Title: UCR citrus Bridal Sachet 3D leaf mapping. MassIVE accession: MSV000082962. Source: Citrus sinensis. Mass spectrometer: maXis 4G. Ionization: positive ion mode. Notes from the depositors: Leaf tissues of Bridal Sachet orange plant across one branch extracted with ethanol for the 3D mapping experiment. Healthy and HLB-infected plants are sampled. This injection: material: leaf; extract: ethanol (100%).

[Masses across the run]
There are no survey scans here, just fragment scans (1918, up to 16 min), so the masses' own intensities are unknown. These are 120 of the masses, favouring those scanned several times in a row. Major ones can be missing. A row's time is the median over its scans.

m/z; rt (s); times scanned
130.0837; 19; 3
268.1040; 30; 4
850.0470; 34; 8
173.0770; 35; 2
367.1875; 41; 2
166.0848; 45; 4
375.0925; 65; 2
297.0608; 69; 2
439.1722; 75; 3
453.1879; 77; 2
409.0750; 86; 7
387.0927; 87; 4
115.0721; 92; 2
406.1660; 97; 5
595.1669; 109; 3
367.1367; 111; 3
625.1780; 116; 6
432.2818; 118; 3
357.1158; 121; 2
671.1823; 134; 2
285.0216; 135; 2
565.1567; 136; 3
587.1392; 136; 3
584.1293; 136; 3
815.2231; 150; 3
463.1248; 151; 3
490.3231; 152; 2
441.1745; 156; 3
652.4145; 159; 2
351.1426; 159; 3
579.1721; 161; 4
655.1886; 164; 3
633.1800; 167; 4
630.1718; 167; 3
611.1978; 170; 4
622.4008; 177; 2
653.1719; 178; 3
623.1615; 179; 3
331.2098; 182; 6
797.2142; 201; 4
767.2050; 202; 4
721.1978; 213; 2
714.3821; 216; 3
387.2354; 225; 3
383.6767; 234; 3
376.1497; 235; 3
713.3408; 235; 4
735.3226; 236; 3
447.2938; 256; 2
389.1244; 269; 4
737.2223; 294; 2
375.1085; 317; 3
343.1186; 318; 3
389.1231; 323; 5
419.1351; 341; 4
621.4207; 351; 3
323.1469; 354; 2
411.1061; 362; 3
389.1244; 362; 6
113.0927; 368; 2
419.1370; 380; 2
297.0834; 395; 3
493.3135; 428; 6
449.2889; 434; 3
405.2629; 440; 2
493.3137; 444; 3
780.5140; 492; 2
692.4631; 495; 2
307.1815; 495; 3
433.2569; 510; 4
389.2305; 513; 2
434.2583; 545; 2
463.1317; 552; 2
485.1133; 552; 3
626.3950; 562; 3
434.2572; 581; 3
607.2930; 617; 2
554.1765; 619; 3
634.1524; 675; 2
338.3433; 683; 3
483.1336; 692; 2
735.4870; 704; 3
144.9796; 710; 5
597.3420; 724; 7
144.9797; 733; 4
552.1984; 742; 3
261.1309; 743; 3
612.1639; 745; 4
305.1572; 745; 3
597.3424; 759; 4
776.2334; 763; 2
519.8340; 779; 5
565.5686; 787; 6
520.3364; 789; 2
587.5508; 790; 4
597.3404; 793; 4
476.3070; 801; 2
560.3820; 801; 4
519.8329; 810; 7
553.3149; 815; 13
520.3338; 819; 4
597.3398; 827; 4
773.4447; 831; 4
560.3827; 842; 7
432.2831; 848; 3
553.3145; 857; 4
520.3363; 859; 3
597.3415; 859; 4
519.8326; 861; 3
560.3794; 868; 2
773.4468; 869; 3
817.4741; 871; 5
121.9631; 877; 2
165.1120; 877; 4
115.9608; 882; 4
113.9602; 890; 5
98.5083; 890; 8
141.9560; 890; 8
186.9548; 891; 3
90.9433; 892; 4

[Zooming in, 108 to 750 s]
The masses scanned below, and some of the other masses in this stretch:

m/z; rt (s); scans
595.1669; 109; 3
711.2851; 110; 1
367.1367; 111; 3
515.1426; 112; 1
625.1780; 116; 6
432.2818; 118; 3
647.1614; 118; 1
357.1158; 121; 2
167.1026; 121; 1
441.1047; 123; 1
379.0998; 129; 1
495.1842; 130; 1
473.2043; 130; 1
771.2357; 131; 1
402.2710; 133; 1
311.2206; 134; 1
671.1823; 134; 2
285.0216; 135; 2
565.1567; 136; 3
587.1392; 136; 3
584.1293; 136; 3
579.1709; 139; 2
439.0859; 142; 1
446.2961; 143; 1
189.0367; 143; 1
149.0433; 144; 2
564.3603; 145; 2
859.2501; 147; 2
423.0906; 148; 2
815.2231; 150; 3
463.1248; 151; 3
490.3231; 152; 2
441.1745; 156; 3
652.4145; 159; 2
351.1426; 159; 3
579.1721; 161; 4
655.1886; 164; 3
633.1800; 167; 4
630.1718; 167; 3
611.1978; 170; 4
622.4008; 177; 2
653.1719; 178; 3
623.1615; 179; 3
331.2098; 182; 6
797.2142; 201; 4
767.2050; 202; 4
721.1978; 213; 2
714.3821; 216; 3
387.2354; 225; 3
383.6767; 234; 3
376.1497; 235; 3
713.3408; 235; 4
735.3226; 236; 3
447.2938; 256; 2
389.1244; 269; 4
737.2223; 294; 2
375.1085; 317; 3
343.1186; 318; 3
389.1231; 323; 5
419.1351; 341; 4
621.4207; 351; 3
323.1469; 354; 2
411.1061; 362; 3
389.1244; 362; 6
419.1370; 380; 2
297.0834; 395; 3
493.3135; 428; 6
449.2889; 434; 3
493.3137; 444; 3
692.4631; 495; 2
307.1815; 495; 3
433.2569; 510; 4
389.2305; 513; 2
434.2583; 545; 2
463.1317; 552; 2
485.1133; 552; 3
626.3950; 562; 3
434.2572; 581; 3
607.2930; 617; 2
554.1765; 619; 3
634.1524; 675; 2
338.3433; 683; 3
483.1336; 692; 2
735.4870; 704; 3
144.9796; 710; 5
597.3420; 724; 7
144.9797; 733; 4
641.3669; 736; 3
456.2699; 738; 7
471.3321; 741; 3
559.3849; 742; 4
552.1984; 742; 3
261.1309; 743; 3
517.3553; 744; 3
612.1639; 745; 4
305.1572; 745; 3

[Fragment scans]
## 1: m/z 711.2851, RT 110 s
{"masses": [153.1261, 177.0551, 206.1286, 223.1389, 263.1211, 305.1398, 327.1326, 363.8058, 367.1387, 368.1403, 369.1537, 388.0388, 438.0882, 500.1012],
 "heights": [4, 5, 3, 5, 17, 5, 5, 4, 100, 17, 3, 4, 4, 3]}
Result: The ion is C32H48NaO16+. A better scan would help confirm this. Confidence 0.96.
Peak formulas, by exact mass: 367.1387 C18H23O8+; 305.1398 C17H21O5+; 177.0551 C10H9O3+

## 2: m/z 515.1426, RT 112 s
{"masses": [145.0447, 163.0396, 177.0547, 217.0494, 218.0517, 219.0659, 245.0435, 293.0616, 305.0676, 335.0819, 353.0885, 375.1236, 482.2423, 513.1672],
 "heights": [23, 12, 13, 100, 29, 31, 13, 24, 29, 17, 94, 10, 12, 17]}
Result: Ion formula probably C22H27O14+. A better scan would help confirm this. Confidence 0.89.
Peak formulas, by exact mass: 375.1236 C16H23O10+ (loss of C6H4O4); 335.0819 C9H19O13+ (loss of C13H8O); 305.0676 C8H17O12+; 245.0435 C13H9O5+; 219.0659 C12H11O4+; 217.0494 C12H9O4+; 177.0547 C10H9O3+; 163.0396 C9H7O3+

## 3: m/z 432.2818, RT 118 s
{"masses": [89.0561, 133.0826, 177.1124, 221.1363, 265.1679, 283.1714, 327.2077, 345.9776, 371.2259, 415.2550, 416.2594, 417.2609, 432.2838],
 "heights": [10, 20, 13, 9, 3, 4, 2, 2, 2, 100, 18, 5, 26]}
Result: Ion formula probably C18H42NO10+. This ion alone may not settle the call. Confidence 0.87.
Peak formulas, by exact mass: 432.2838 C18H42NO10+ precursor; 415.2550 C18H39O10+ (loss of NH3); 283.1714 C12H27O7+ (loss of C6H15NO3); 221.1363 C10H21O5+; 177.1124 C8H17O4+

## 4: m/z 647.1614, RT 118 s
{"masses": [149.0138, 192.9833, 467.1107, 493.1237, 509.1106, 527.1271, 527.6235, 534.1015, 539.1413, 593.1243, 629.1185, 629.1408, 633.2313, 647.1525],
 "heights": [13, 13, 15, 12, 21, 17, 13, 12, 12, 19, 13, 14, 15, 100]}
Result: Ion formula probably C28H32NaO16+. A better scan would help confirm this.

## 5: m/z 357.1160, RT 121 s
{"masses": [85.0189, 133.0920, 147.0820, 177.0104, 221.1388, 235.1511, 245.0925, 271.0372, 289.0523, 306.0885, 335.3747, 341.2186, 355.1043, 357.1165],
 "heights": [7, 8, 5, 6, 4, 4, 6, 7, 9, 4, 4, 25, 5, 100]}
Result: Ion formula probably C14H22NaO9+. This ion alone may not settle the call.

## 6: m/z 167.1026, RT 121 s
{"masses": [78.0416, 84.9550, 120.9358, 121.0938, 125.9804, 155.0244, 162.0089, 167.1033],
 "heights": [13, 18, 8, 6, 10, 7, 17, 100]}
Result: Ion formula probably C6H11N6+. A better scan would help confirm this.

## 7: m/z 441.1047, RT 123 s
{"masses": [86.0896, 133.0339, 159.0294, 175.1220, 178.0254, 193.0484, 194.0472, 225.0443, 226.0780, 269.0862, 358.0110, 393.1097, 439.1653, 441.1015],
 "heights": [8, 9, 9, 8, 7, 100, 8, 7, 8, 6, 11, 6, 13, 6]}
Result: Ion formula probably C19H21O12+. A better scan would help confirm this. Confidence 0.82.
Peak formulas, by exact mass: 441.1015 C19H21O12+ precursor; 193.0484 C10H9O4+; 159.0294 C6H7O5+

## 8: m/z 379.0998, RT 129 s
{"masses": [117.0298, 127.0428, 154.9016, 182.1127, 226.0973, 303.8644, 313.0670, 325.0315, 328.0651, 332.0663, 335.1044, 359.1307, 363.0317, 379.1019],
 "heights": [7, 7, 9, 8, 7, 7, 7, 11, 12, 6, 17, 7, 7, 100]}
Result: Ion formula probably C16H20NaO9+. This ion alone may not settle the call.

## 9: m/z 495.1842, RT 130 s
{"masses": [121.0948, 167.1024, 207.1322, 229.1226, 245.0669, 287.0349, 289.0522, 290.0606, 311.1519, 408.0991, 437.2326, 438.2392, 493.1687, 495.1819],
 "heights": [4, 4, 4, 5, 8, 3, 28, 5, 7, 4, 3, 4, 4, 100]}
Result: Ion formula probably C24H31O11+. A better scan would help confirm this. Confidence 0.82.
Peak formulas, by exact mass: 495.1819 C24H31O11+ precursor; 289.0522 C11H13O9+; 245.0669 C10H13O7+; 229.1226 C15H17O2+

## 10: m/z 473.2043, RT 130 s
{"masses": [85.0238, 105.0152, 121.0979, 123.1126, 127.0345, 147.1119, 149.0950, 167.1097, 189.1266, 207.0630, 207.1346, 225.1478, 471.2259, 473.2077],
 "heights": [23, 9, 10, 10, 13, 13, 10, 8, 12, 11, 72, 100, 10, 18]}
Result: Ion formula probably C22H33O11+. A better scan would help confirm this.

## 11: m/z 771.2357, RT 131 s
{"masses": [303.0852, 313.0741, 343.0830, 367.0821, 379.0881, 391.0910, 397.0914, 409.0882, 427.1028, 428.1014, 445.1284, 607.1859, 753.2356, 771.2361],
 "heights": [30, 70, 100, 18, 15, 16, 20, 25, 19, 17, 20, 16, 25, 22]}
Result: [M+H]+ of C34H42O20; a weak lead is 7-O-[alpha-rhamnosyl-(1->2)-glucosyl]isoscoparin, COc1cc(-c2cc(=O)c3c(O)c(C4OC(CO)C(O)C(O)C4O)c(OC4OC(CO)C(O)C(O)C4OC4OC(C)C(O)C(O)C4O)cc3o2)ccc1O or something close to it. Confidence 0.51.
Peak formulas, by exact mass: 771.2361 C34H43O20+ precursor; 607.1859 C25H35O17+ (loss of C9H8O3); 445.1284 C19H25O12+; 397.0914 C21H17O8+; 379.0881 C14H19O12+; 367.0821 C20H15O7+; 313.0741 C10H17O11+; 303.0852 C16H15O6+
Ranked candidates for C34H42O20 [M+H]+: 21% 7-O-[alpha-rhamnosyl-(1->2)-glucosyl]isoscoparin, COc1cc(-c2cc(=O)c3c(O)c(C4OC(CO)C(O)C(O)C4O)c(OC4OC(CO)C(O)C(O)C4OC4OC(C)C(O)C(O)C4O)cc3o2)ccc1O; 5% COc1ccc(-c2cc(=O)c3c(O)c(C4OC(CO)C(O)C(O)C4O)c(OC4OC(COC5OC(C)C(O)C(O)C5O)C(O)C(O)C4O)cc3o2)cc1O; 74% something else

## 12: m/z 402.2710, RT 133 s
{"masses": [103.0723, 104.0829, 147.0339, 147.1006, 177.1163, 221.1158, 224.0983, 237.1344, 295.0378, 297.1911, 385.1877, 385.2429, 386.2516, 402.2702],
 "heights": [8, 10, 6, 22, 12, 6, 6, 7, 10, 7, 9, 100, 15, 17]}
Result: Ion C17H40NO9+, likely [M+NH4]+ of C17H36O9; structure open. A better scan would help confirm this. Confidence 0.92.
Peak formulas, by exact mass: 402.2702 C17H40NO9+ precursor; 385.2429 C17H37O9+ (loss of NH3); 297.1911 C13H29O7+ (loss of C4H11NO2); 221.1158 C13H17O3+; 147.1006 C7H15O3+
Ranked candidates for C17H36O9 [M+NH4]+: 47% COCCOCCOCCOCCOCCOCCOCCOCCO; 53% something else

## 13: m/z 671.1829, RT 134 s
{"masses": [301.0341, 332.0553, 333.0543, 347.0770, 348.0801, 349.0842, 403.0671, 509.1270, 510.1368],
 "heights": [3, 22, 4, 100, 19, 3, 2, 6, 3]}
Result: Ion C29H35O18+, likely [M+H]+ of C29H34O18; structure open. Confidence 0.97. Likely class: Flavonoids.
Peak formulas, by exact mass: 509.1270 C23H25O13+ (loss of C6H10O5); 347.0770 C17H15O8+
Ranked candidates for C29H34O18 [M+H]+: 8% COc1cc(-c2oc3cc(O)c(OC)c(O)c3c(=O)c2OC2OC(COC3OC(CO)C(O)C(O)C3O)C(O)C(O)C2O)ccc1O; 3% Limocitrin 3-O-sophoroside, COc1cc(-c2oc3c(OC)c(O)cc(O)c3c(=O)c2OC2OC(CO)C(O)C(O)C2OC2OC(CO)C(O)C(O)C2O)ccc1O; 3% COc1cc(-c2oc3c(OC)c(O)cc(O)c3c(=O)c2OC2OC(COC3OC(CO)C(O)C(O)C3O)C(O)C(O)C2O)ccc1O (in silico); 86% something else

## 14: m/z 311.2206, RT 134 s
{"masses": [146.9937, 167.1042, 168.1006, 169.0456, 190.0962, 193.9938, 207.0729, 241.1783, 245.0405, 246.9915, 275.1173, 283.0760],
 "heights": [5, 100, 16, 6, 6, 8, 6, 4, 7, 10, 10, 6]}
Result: Ion formula probably C16H32NaO4+. A better scan would help confirm this. Confidence 0.83.
Peak formulas, by exact mass: 169.0456 C6H10NaO4+ (loss of C10H22); 167.1042 C8H16NaO2+ (loss of C8H16O2)

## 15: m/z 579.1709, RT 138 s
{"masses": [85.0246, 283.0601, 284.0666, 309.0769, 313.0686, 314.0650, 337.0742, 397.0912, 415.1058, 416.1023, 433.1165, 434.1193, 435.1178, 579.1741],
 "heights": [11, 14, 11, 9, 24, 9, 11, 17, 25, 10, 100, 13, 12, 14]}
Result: The ion is C27H31O14+.

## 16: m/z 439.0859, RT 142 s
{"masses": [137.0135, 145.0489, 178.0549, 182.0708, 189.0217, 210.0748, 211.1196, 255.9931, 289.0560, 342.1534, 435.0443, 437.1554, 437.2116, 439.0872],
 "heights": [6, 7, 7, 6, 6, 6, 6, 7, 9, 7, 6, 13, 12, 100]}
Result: The ion is C17H20NaO12+. This ion alone may not settle the call.

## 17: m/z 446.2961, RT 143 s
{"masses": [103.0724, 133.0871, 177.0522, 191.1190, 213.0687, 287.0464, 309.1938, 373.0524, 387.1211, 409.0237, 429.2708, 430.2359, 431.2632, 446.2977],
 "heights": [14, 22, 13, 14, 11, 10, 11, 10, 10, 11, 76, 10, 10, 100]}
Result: The ion is C19H44NO10+. A better scan would help confirm this.

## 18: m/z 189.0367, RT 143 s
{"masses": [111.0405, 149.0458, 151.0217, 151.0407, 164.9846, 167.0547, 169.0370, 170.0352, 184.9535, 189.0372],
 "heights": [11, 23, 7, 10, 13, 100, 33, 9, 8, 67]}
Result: Reads as siloxane background ion. Confidence 0.95.

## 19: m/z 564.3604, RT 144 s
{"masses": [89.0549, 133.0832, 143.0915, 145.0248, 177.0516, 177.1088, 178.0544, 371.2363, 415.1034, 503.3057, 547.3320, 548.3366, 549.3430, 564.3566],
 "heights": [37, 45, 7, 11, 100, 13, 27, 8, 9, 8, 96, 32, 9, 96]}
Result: Ion formula probably C24H54NO13+. A better scan would help confirm this.

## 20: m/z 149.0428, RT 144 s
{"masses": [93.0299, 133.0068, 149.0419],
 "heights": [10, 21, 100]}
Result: Ion formula probably C4H6N4NaO+. A better scan would help confirm this.

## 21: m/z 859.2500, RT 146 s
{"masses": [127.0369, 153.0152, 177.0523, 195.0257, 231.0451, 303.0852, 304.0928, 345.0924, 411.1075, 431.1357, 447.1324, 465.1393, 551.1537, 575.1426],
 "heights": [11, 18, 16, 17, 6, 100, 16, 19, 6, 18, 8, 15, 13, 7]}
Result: Ion formula probably C37H47O23+. Confidence 0.83. Likely class: Flavonoids.
Peak formulas, by exact mass: 551.1537 C22H31O16+; 411.1075 C22H19O8+; 303.0852 C16H15O6+; 177.0523 C10H9O3+; 127.0369 C6H7O3+

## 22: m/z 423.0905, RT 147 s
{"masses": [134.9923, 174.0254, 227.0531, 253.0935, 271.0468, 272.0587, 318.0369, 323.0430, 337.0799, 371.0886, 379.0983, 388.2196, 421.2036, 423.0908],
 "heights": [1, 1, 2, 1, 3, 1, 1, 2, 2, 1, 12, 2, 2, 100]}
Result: Ion formula probably C17H20NaO11+. A better scan would help confirm this. Confidence 0.82.
Peak formulas, by exact mass: 423.0908 C17H20NaO11+ precursor; 379.0983 C16H20NaO9+ (loss of CO2); 134.9923 C3H3O6+

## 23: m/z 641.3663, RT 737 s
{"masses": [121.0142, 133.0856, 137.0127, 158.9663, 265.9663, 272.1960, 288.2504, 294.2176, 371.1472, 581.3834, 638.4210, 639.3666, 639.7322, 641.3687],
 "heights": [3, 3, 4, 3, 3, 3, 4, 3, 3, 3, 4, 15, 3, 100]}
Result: The ion is C32H58KO10+. This ion alone may not settle the call.

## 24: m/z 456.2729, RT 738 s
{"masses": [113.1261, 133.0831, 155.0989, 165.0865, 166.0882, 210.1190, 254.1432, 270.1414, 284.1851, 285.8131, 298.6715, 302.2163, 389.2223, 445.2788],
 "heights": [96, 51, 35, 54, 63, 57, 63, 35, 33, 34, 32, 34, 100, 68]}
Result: No confident formula. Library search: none.

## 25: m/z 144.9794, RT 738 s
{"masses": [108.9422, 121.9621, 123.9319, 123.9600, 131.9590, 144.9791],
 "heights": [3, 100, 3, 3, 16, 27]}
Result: Reads as inorganic or metal-containing ion. A better scan would help confirm this. Confidence 0.66.

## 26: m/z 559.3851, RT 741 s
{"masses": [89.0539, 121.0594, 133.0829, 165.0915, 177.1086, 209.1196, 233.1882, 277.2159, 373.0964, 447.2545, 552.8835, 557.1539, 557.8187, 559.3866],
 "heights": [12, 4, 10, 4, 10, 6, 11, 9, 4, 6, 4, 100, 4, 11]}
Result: Ion formula probably C30H55O9+. A better scan would help confirm this. Some main peaks are unassigned, so the spectrum may be mixed.

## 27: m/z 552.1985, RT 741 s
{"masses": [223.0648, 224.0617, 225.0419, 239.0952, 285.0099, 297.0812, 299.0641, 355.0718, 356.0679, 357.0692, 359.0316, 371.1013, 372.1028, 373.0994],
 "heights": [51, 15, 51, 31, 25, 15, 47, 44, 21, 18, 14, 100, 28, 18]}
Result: Reads as siloxane background ion. Confidence 0.95.

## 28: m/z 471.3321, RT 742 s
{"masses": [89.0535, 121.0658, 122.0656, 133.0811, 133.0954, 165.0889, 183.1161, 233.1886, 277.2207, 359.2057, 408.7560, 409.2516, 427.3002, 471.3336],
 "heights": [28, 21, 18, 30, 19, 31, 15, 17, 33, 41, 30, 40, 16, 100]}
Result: Ion formula probably C26H47O7+. A better scan would help confirm this.

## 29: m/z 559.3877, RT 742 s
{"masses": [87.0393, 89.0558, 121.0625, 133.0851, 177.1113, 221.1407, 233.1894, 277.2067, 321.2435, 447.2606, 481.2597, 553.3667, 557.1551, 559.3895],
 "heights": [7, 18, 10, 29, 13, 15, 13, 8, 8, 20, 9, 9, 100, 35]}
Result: Ion formula probably C30H55O9+. A better scan would help confirm this.

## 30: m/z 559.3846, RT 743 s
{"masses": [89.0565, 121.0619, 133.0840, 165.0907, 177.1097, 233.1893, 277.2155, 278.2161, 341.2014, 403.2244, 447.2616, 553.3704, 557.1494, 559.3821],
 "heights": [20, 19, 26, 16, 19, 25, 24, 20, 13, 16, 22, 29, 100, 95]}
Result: Ion formula probably C30H55O9+. Some main peaks are unassigned, so the spectrum may be mixed.

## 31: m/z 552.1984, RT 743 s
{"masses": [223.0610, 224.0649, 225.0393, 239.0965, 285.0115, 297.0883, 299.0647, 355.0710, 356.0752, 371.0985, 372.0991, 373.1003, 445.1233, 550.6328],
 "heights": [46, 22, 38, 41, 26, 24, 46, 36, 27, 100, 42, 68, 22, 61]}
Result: Reads as siloxane background ion. A better scan would help confirm this. Confidence 0.93.

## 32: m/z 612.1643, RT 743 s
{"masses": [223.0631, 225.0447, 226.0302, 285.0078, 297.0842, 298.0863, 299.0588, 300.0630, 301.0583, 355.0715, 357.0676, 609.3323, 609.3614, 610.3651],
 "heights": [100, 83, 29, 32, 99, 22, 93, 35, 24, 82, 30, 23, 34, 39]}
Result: Reads as siloxane background ion. Confidence 0.95.

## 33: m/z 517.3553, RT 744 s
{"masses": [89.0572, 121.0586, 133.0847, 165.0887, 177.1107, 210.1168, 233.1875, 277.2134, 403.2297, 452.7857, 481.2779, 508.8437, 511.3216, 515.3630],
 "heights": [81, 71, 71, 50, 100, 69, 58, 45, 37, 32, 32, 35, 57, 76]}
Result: Ion formula probably C31H49O6+. A better scan would help confirm this. Some main peaks are unassigned, so the spectrum may be mixed.

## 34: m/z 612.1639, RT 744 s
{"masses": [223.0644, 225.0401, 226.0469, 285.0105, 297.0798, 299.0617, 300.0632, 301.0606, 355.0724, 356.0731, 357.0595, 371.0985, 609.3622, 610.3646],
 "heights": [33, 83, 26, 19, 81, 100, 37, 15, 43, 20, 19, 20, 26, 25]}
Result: Reads as siloxane background ion. Confidence 0.95.

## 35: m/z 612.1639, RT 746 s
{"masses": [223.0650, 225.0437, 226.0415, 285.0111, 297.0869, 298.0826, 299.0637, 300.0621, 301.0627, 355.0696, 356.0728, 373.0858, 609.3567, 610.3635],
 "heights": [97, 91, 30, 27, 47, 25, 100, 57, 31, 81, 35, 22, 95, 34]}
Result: Reads as siloxane background ion. Confidence 0.95.

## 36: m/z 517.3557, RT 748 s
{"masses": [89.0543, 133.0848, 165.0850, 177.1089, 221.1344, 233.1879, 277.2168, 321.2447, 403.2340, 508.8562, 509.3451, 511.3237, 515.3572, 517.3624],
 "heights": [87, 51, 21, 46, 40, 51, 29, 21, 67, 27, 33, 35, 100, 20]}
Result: Ion formula probably C31H49O6+. A better scan would help confirm this. Some main peaks are unassigned, so the spectrum may be mixed.

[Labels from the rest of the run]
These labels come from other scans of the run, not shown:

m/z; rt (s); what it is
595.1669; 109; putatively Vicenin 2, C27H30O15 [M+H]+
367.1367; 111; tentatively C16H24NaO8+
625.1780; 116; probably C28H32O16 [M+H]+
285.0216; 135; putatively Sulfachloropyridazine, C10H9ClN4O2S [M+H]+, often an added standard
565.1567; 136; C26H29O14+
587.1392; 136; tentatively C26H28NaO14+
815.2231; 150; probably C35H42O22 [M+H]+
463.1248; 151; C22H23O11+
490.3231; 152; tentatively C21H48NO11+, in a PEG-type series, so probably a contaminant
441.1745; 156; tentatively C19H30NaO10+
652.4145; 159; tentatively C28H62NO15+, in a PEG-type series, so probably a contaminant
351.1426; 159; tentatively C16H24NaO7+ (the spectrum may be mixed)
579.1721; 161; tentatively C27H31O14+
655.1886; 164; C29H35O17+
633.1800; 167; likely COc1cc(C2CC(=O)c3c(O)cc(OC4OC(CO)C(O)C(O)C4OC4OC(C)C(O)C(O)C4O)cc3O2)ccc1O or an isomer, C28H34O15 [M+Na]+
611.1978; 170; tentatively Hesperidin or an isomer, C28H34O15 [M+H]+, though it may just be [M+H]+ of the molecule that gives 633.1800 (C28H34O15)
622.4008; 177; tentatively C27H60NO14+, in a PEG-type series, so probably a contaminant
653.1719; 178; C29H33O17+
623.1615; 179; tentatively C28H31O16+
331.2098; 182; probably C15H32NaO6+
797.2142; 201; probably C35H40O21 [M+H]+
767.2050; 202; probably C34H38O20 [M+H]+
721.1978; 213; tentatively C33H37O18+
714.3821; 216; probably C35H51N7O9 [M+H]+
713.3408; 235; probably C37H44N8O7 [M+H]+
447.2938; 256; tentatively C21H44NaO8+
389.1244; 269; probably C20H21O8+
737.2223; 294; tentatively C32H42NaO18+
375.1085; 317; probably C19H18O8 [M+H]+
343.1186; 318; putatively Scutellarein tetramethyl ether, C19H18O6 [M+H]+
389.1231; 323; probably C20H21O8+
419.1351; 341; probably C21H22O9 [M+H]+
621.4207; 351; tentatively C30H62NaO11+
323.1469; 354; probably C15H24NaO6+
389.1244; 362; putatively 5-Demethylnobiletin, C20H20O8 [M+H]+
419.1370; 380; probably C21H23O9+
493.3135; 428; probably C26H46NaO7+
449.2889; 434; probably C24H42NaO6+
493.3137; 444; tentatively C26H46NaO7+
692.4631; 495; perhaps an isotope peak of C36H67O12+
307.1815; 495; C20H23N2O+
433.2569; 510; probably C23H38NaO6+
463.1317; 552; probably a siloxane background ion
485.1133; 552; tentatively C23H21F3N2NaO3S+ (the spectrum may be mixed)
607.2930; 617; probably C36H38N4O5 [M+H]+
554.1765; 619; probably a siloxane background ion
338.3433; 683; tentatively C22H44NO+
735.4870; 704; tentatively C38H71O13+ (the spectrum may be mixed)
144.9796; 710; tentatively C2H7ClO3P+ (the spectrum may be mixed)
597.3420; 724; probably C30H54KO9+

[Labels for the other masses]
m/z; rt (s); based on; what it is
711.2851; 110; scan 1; probably C32H48NaO16+
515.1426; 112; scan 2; tentatively C22H27O14+
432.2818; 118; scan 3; tentatively C18H42NO10+
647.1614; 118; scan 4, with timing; probably [M+Na]+ of the molecule that gives 625.1780 (C28H32O16)
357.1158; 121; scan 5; tentatively C14H22NaO9+
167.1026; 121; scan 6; tentatively C6H11N6+
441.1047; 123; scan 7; tentatively C19H21O12+
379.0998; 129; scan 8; tentatively C16H20NaO9+
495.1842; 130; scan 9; tentatively C24H31O11+
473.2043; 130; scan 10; tentatively C22H33O11+
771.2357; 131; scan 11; tentatively 7-O-[alpha-rhamnosyl-(1->2)-glucosyl]isoscoparin or an isomer, C34H42O20 [M+H]+
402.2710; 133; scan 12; probably C17H36O9 [M+NH4]+, in a PEG-type series, so probably a contaminant
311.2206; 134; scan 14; tentatively C16H32NaO4+
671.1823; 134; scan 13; probably C29H34O18 [M+H]+
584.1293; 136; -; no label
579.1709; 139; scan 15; probably C27H31O14+
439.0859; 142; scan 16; probably C17H20NaO12+
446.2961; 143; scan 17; probably C19H44NO10+, in a PEG-type series, so probably a contaminant
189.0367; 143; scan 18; probably a siloxane background ion
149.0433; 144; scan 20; tentatively C4H6N4NaO+
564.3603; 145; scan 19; tentatively C24H54NO13+, in a PEG-type series, so probably a contaminant
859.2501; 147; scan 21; tentatively C37H47O23+
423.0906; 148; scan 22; tentatively C17H20NaO11+
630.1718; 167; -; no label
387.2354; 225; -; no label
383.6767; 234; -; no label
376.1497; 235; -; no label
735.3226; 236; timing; probably [M+Na]+ of the molecule that gives 713.3408 (C37H44N8O7)
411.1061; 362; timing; probably [M+Na]+ of the molecule that gives 389.1244 (putatively 5-Demethylnobiletin)
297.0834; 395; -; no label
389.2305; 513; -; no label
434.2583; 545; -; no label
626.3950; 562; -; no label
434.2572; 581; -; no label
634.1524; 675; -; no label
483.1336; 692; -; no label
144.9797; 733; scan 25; probably an inorganic or metal-containing ion
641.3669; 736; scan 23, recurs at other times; probably C32H58KO10+ (perhaps background, or a peak's tail)
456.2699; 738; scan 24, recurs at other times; no label (perhaps background, or a peak's tail)
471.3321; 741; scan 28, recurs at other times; tentatively C26H47O7+ (perhaps background, or a peak's tail)
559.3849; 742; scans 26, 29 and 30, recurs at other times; tentatively C30H55O9+ (the spectrum may be mixed) (perhaps background, or a peak's tail)
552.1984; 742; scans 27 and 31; probably a siloxane background ion
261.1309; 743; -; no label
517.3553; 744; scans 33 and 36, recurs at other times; tentatively C31H49O6+ (the spectrum may be mixed) (perhaps background, or a peak's tail)
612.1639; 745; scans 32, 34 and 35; probably a siloxane background ion
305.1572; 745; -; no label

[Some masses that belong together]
- At 116 s, 2 masses probably come from one molecule, C28H32O16: 625.1780 [M+H]+ and 647.1614 [M+Na]+.
- At 235 s, 2 masses probably come from one molecule, C37H44N8O7: 713.3408 [M+H]+ and 735.3226 [M+Na]+.
- At 362 s, 2 masses probably come from one molecule, putatively 5-Demethylnobiletin (C20H20O8): 389.1244 [M+H]+ and 411.1061 [M+Na]+.